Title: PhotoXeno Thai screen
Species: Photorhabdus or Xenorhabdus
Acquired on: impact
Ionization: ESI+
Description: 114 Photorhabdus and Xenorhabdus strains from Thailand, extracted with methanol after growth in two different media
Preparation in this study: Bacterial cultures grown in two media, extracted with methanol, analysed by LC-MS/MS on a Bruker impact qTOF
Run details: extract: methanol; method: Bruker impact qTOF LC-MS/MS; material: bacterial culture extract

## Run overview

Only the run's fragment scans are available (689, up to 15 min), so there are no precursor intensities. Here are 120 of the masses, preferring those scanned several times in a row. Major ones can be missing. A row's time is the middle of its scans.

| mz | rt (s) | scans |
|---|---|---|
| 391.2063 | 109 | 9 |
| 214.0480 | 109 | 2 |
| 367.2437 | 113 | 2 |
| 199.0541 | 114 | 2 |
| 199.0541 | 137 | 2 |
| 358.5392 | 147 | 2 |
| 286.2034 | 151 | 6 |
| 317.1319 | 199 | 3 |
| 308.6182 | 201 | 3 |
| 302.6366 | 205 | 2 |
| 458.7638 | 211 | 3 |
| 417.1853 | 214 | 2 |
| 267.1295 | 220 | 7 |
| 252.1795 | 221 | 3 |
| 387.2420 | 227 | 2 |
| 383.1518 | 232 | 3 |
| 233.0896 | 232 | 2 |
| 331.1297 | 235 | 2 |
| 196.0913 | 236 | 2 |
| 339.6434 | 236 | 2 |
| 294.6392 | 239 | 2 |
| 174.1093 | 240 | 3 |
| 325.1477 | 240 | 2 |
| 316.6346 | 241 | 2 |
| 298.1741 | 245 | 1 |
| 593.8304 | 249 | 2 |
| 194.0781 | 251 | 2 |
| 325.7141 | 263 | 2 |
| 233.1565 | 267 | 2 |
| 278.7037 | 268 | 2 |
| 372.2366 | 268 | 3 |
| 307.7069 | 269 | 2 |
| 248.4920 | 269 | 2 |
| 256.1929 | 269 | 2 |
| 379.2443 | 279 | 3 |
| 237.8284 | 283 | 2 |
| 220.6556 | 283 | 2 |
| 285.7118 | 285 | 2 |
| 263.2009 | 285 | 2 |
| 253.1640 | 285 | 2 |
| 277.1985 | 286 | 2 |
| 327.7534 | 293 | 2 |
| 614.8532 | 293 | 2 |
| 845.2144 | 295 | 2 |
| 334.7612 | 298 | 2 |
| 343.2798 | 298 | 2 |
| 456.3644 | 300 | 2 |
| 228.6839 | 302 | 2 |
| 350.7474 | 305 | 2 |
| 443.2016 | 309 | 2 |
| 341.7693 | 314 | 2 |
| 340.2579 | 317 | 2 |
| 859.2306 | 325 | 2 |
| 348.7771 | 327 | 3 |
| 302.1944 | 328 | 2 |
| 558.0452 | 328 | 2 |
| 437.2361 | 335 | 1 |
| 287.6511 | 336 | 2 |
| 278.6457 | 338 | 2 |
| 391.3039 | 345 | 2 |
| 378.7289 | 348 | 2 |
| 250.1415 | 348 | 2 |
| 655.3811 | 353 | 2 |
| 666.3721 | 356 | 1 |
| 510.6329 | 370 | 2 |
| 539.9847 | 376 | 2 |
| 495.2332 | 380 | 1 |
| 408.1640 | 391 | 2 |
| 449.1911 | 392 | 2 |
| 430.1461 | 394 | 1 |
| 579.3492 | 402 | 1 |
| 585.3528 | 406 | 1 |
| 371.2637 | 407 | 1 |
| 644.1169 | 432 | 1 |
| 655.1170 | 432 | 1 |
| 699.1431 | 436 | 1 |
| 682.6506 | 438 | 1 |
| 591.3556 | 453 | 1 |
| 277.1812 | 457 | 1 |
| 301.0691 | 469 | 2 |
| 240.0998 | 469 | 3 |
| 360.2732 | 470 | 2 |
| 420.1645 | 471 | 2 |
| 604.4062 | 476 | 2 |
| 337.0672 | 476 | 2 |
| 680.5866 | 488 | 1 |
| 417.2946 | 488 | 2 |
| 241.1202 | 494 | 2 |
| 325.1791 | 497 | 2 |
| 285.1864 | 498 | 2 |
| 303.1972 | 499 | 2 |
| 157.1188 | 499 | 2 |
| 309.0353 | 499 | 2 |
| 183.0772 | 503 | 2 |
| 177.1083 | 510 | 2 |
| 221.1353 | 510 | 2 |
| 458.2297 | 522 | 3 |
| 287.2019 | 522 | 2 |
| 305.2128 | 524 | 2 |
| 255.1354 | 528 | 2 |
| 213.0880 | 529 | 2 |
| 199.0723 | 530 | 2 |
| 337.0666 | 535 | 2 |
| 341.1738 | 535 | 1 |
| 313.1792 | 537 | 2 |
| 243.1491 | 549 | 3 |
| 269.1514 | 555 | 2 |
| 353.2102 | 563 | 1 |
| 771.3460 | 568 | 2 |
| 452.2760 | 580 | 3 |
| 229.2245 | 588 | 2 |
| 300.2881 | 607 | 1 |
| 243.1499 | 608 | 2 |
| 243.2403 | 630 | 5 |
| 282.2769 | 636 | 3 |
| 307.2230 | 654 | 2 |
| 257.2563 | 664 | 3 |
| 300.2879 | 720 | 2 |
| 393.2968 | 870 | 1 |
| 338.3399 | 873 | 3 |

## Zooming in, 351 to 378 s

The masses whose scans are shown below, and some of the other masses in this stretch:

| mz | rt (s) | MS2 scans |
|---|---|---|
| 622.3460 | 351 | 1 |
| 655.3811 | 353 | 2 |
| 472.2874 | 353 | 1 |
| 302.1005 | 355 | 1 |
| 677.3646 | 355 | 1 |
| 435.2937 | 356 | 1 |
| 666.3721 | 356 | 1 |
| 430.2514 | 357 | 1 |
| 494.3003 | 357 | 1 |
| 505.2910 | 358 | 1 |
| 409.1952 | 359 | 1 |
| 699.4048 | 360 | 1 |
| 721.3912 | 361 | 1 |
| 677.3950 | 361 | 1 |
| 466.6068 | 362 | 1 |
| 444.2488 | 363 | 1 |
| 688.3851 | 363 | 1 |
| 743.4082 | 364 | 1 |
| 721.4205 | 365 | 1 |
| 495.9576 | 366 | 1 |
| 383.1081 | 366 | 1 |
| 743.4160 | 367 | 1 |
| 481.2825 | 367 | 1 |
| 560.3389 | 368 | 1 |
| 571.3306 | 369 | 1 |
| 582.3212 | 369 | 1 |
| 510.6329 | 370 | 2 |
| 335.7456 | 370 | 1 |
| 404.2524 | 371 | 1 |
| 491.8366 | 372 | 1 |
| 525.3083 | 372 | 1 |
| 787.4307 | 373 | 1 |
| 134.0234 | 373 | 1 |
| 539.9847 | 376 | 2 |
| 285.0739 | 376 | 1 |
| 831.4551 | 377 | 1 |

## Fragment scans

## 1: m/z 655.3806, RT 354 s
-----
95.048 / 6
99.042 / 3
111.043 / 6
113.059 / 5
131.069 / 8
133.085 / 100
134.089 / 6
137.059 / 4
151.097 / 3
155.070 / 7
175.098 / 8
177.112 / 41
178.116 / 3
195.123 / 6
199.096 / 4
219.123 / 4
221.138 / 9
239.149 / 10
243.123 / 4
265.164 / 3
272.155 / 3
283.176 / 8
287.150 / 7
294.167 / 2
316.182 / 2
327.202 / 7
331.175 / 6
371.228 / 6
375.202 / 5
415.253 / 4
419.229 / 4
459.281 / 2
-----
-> Formula candidates: C38H55O9+ 0.33.

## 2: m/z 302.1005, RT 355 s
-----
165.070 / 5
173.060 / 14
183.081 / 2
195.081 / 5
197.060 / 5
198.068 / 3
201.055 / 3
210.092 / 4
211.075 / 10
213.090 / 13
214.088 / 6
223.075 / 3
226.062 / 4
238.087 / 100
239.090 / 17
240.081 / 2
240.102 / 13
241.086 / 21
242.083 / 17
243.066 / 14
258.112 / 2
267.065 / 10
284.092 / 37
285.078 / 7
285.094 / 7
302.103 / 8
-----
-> Likely metal adduct ion.

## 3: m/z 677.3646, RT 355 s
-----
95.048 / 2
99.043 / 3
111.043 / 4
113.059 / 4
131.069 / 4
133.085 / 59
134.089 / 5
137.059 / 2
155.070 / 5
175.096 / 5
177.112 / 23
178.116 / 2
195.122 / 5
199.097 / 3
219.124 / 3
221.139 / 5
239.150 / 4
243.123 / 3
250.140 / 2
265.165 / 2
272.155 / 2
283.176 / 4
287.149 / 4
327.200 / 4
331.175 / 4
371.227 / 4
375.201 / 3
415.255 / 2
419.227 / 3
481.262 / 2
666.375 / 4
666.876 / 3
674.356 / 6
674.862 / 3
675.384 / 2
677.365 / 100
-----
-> Formula candidates: C40H53O9+ 0.18.

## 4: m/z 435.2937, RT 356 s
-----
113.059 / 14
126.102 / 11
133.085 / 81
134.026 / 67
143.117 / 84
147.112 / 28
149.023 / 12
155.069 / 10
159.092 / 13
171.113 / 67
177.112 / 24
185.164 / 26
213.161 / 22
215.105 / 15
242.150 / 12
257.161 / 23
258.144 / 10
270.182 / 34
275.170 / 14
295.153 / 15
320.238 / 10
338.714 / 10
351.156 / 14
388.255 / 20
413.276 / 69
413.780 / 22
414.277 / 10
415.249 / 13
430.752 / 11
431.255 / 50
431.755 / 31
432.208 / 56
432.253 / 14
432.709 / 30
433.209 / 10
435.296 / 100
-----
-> No confident match or formula.

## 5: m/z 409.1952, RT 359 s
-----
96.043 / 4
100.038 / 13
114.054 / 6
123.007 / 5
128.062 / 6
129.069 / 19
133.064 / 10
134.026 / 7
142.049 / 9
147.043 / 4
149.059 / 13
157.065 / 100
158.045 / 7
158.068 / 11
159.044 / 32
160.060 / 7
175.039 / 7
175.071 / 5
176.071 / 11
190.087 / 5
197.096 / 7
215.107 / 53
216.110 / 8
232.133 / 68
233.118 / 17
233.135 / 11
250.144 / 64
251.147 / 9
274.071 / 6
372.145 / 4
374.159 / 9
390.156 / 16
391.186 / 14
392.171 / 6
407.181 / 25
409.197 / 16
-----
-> C20H29N2O7+; most likely C20H28N2O7 as [M+H]+. No structure assigned. This scan alone may not settle the call.
Assigned peaks:
  409.197 precursor
  392.171 C20H26NO7+ (NH3 lost)
  391.186 C20H27N2O6+ (H2O lost)
  374.159 C20H24NO6+ (H2O + NH3 lost)
  250.144 C14H20NO3+
  233.118 C14H17O3+
  232.133 C14H18NO2+
  215.107 C14H15O2+
  197.096 C14H13O+
  190.087 C11H12NO2+
  176.071 C10H10NO2+
  175.071 C6H11N2O4+
  175.039 C10H7O3+
  160.060 C6H10NO4+
  159.044 C10H7O2+
  158.045 C6H8NO4+
  157.065 C11H9O+
  149.059 C9H9O2+
  147.043 C9H7O2+
  142.049 C6H8NO3+
  133.064 C9H9O+
  129.069 C10H9+
  114.054 C5H8NO2+
  100.038 C4H6NO2+
  96.043 C5H6NO+

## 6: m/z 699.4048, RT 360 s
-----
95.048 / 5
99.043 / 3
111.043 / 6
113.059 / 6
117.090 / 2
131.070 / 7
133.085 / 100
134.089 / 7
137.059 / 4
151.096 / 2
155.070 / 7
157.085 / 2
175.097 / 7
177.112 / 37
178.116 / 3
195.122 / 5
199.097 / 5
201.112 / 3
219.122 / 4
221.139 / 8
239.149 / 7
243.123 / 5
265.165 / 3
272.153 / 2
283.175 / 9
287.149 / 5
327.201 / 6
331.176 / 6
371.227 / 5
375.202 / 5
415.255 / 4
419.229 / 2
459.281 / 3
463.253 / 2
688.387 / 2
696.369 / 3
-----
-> Formula candidates: C40H59O10+ 0.26.

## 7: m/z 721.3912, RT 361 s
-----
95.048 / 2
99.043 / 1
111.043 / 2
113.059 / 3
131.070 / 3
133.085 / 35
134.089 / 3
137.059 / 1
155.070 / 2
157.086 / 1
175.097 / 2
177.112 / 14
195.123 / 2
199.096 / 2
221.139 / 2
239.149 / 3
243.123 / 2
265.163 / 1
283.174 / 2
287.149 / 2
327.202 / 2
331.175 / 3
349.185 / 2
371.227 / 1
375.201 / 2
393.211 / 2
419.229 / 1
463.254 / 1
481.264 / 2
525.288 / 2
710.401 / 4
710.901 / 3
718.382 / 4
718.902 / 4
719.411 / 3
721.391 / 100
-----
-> Formula candidates: C42H57O10+ 0.16; C35H61O15+ 0.09.

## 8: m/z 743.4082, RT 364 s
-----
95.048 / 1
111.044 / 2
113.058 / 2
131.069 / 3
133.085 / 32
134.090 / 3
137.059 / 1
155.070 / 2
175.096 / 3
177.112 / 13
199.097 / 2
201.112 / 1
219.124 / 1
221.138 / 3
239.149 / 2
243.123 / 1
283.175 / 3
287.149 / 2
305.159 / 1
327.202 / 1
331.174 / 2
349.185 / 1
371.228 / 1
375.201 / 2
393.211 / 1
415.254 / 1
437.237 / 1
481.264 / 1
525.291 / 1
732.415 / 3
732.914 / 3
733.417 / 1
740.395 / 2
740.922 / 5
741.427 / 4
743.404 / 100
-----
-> Formula candidates: C45H59O9+ 0.10.

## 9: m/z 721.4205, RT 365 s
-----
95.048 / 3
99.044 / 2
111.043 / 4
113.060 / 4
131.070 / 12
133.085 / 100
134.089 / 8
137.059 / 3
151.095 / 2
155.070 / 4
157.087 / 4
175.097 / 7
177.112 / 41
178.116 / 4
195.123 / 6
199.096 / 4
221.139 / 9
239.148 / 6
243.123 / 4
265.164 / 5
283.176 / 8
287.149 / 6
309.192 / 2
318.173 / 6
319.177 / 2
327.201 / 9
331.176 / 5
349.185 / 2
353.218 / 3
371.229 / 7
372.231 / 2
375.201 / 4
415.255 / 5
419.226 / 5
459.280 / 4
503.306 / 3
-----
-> Not annotated.

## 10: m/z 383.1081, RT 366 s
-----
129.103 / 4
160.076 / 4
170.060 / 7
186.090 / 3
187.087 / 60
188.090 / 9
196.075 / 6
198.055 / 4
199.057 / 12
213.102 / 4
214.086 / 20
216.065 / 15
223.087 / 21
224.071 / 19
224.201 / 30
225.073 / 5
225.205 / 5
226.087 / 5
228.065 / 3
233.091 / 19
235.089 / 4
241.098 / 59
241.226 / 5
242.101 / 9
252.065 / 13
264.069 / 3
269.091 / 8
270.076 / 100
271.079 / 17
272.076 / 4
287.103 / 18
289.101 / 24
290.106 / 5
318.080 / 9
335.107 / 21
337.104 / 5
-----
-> Formula candidates: C16H19N2O9+ 0.51; C13H23N2O9S+ 0.16. Top candidate: [M+H]+ of C16H18N2O9. Under C16H19N2O9+: peaks explained: 337.104 C15H17N2O7+, 318.080 C12H16NO9+, 287.103 C15H15N2O4+, 270.076 C15H12NO4+, 269.091 C15H13N2O3+, 252.065 C15H10NO3+, 241.098 C14H13N2O2+, 233.091 C12H13N2O3+, 226.087 C14H12NO2+, 224.071 C14H10NO2+, 223.087 C14H11N2O+, 216.065 C12H10NO3+, 214.086 C13H12NO2+, 213.102 C13H13N2O+, 198.055 C12H8NO2+, 196.075 C13H10NO+, 187.087 C11H11N2O+, 170.060 C11H8NO+.

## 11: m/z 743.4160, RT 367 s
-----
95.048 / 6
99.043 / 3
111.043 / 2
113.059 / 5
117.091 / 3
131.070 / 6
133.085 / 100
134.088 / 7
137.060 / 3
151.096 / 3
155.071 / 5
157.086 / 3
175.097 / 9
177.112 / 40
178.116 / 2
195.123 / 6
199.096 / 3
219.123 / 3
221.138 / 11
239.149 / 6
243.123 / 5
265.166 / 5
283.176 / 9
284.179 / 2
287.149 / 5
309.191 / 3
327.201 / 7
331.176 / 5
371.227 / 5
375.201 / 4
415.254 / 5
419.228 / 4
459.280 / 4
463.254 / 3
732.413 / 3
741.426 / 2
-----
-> Formula candidates: C38H63O14+ 0.36.

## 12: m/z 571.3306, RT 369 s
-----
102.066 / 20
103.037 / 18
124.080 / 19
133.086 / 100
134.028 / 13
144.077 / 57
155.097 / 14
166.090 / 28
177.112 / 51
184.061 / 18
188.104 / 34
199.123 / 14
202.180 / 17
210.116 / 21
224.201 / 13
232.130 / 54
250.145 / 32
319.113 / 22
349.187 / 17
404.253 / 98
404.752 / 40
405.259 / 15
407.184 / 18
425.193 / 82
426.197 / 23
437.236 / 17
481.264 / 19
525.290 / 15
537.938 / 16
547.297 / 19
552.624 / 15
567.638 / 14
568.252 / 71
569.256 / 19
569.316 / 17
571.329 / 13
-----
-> Precursor loses C2H6O to 525.290. Fragments with one fitting formula: 103.037 C4H7O3+.

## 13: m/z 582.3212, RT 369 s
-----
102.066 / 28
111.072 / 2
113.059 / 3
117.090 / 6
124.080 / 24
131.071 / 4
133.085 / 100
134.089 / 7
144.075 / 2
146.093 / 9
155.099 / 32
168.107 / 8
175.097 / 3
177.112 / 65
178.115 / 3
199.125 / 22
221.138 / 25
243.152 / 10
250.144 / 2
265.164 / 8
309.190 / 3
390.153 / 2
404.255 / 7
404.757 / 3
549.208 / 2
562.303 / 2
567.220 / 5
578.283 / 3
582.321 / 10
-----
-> Ion formula probably C24H53ClNO12+.
Chance of each structure for C24H49ClO12 [M+NH4]+:
  OCCOCCOCCOCCOCCOCCOCCOCCOCCOCCOCCOCCCl, p=50%
  none of these, p=50%
Assigned peaks:
  582.321 precursor
  404.255 C21H39ClNO4+
  265.164 C12H25O6+
  243.152 C14H24ClO+
  221.138 C10H21O5+
  199.125 C12H20Cl+
  177.112 C8H17O4+
  133.085 C6H13O3+
  131.071 C6H11O3+
  117.090 C6H13O2+

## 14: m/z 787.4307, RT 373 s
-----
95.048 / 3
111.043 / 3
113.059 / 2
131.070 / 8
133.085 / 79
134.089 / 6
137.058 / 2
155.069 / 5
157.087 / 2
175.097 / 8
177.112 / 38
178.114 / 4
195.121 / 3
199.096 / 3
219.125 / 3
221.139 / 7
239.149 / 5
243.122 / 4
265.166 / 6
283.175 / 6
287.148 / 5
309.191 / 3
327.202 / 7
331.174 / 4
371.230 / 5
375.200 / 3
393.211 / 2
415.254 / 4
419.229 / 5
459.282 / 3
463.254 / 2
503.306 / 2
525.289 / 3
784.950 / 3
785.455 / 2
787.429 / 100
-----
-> Ion formula probably C36H67O18+.
Assigned peaks:
  787.429 precursor
  459.282 C20H43O11+
  419.229 C20H35O9+
  415.254 C18H39O10+
  375.200 C18H31O8+
  371.230 C16H35O9+
  331.174 C16H27O7+
  327.202 C14H31O8+
  287.148 C14H23O6+
  283.175 C12H27O7+
  265.166 C12H25O6+
  243.122 C12H19O5+
  239.149 C10H23O6+
  221.139 C10H21O5+
  177.112 C8H17O4+
  175.097 C8H15O4+
  155.069 C8H11O3+
  133.085 C6H13O3+
  131.070 C6H11O3+

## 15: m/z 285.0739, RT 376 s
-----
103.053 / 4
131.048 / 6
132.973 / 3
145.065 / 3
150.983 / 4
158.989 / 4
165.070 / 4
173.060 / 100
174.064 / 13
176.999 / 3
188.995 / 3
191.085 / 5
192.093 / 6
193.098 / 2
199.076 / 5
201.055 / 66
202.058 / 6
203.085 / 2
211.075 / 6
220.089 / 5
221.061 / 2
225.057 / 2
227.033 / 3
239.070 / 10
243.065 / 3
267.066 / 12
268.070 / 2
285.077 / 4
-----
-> Precursor loses H2O to 267.066, CH2O2 to 239.070.

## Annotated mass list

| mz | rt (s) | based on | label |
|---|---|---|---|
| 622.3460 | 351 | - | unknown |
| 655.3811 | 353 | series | probably an ethoxylated polymer, in a series 44.026 Da apart in neutral mass |
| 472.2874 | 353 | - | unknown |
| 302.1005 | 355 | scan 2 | probably a metal adduct ion |
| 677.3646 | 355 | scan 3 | unknown |
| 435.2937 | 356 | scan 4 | unknown |
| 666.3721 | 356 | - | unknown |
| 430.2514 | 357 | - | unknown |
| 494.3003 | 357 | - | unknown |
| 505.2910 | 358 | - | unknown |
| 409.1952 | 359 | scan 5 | probably C20H28N2O7 [M+H]+ |
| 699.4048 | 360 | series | probably an ethoxylated polymer, in a series 44.026 Da apart in neutral mass |
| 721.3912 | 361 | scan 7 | unknown |
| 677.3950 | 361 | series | probably an ethoxylated polymer, in a series 44.026 Da apart in neutral mass |
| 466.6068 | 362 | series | probably an ethoxylated polymer, in a series 44.026 Da apart in neutral mass |
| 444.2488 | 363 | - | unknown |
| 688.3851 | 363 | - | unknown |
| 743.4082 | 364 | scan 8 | unknown |
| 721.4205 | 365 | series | probably an ethoxylated polymer, in a series 44.026 Da apart in neutral mass |
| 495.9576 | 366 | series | probably an ethoxylated polymer, in a series 44.026 Da apart in neutral mass |
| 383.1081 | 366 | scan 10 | unknown |
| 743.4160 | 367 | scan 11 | unknown |
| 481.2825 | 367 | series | probably an ethoxylated polymer, in a series 44.026 Da apart in neutral mass |
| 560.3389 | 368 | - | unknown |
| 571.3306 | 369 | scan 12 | unknown |
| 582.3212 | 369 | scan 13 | tentatively C24H53ClNO12+ |
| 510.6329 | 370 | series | probably an ethoxylated polymer, in a series 44.026 Da apart in neutral mass |
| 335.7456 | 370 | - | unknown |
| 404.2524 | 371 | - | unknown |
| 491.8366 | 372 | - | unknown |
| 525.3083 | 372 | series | probably an ethoxylated polymer, in a series 44.026 Da apart in neutral mass |
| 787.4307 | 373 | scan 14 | tentatively C36H67O18+ |
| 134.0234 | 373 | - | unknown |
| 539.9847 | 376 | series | probably an ethoxylated polymer, in a series 44.026 Da apart in neutral mass |
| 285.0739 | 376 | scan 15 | unknown |
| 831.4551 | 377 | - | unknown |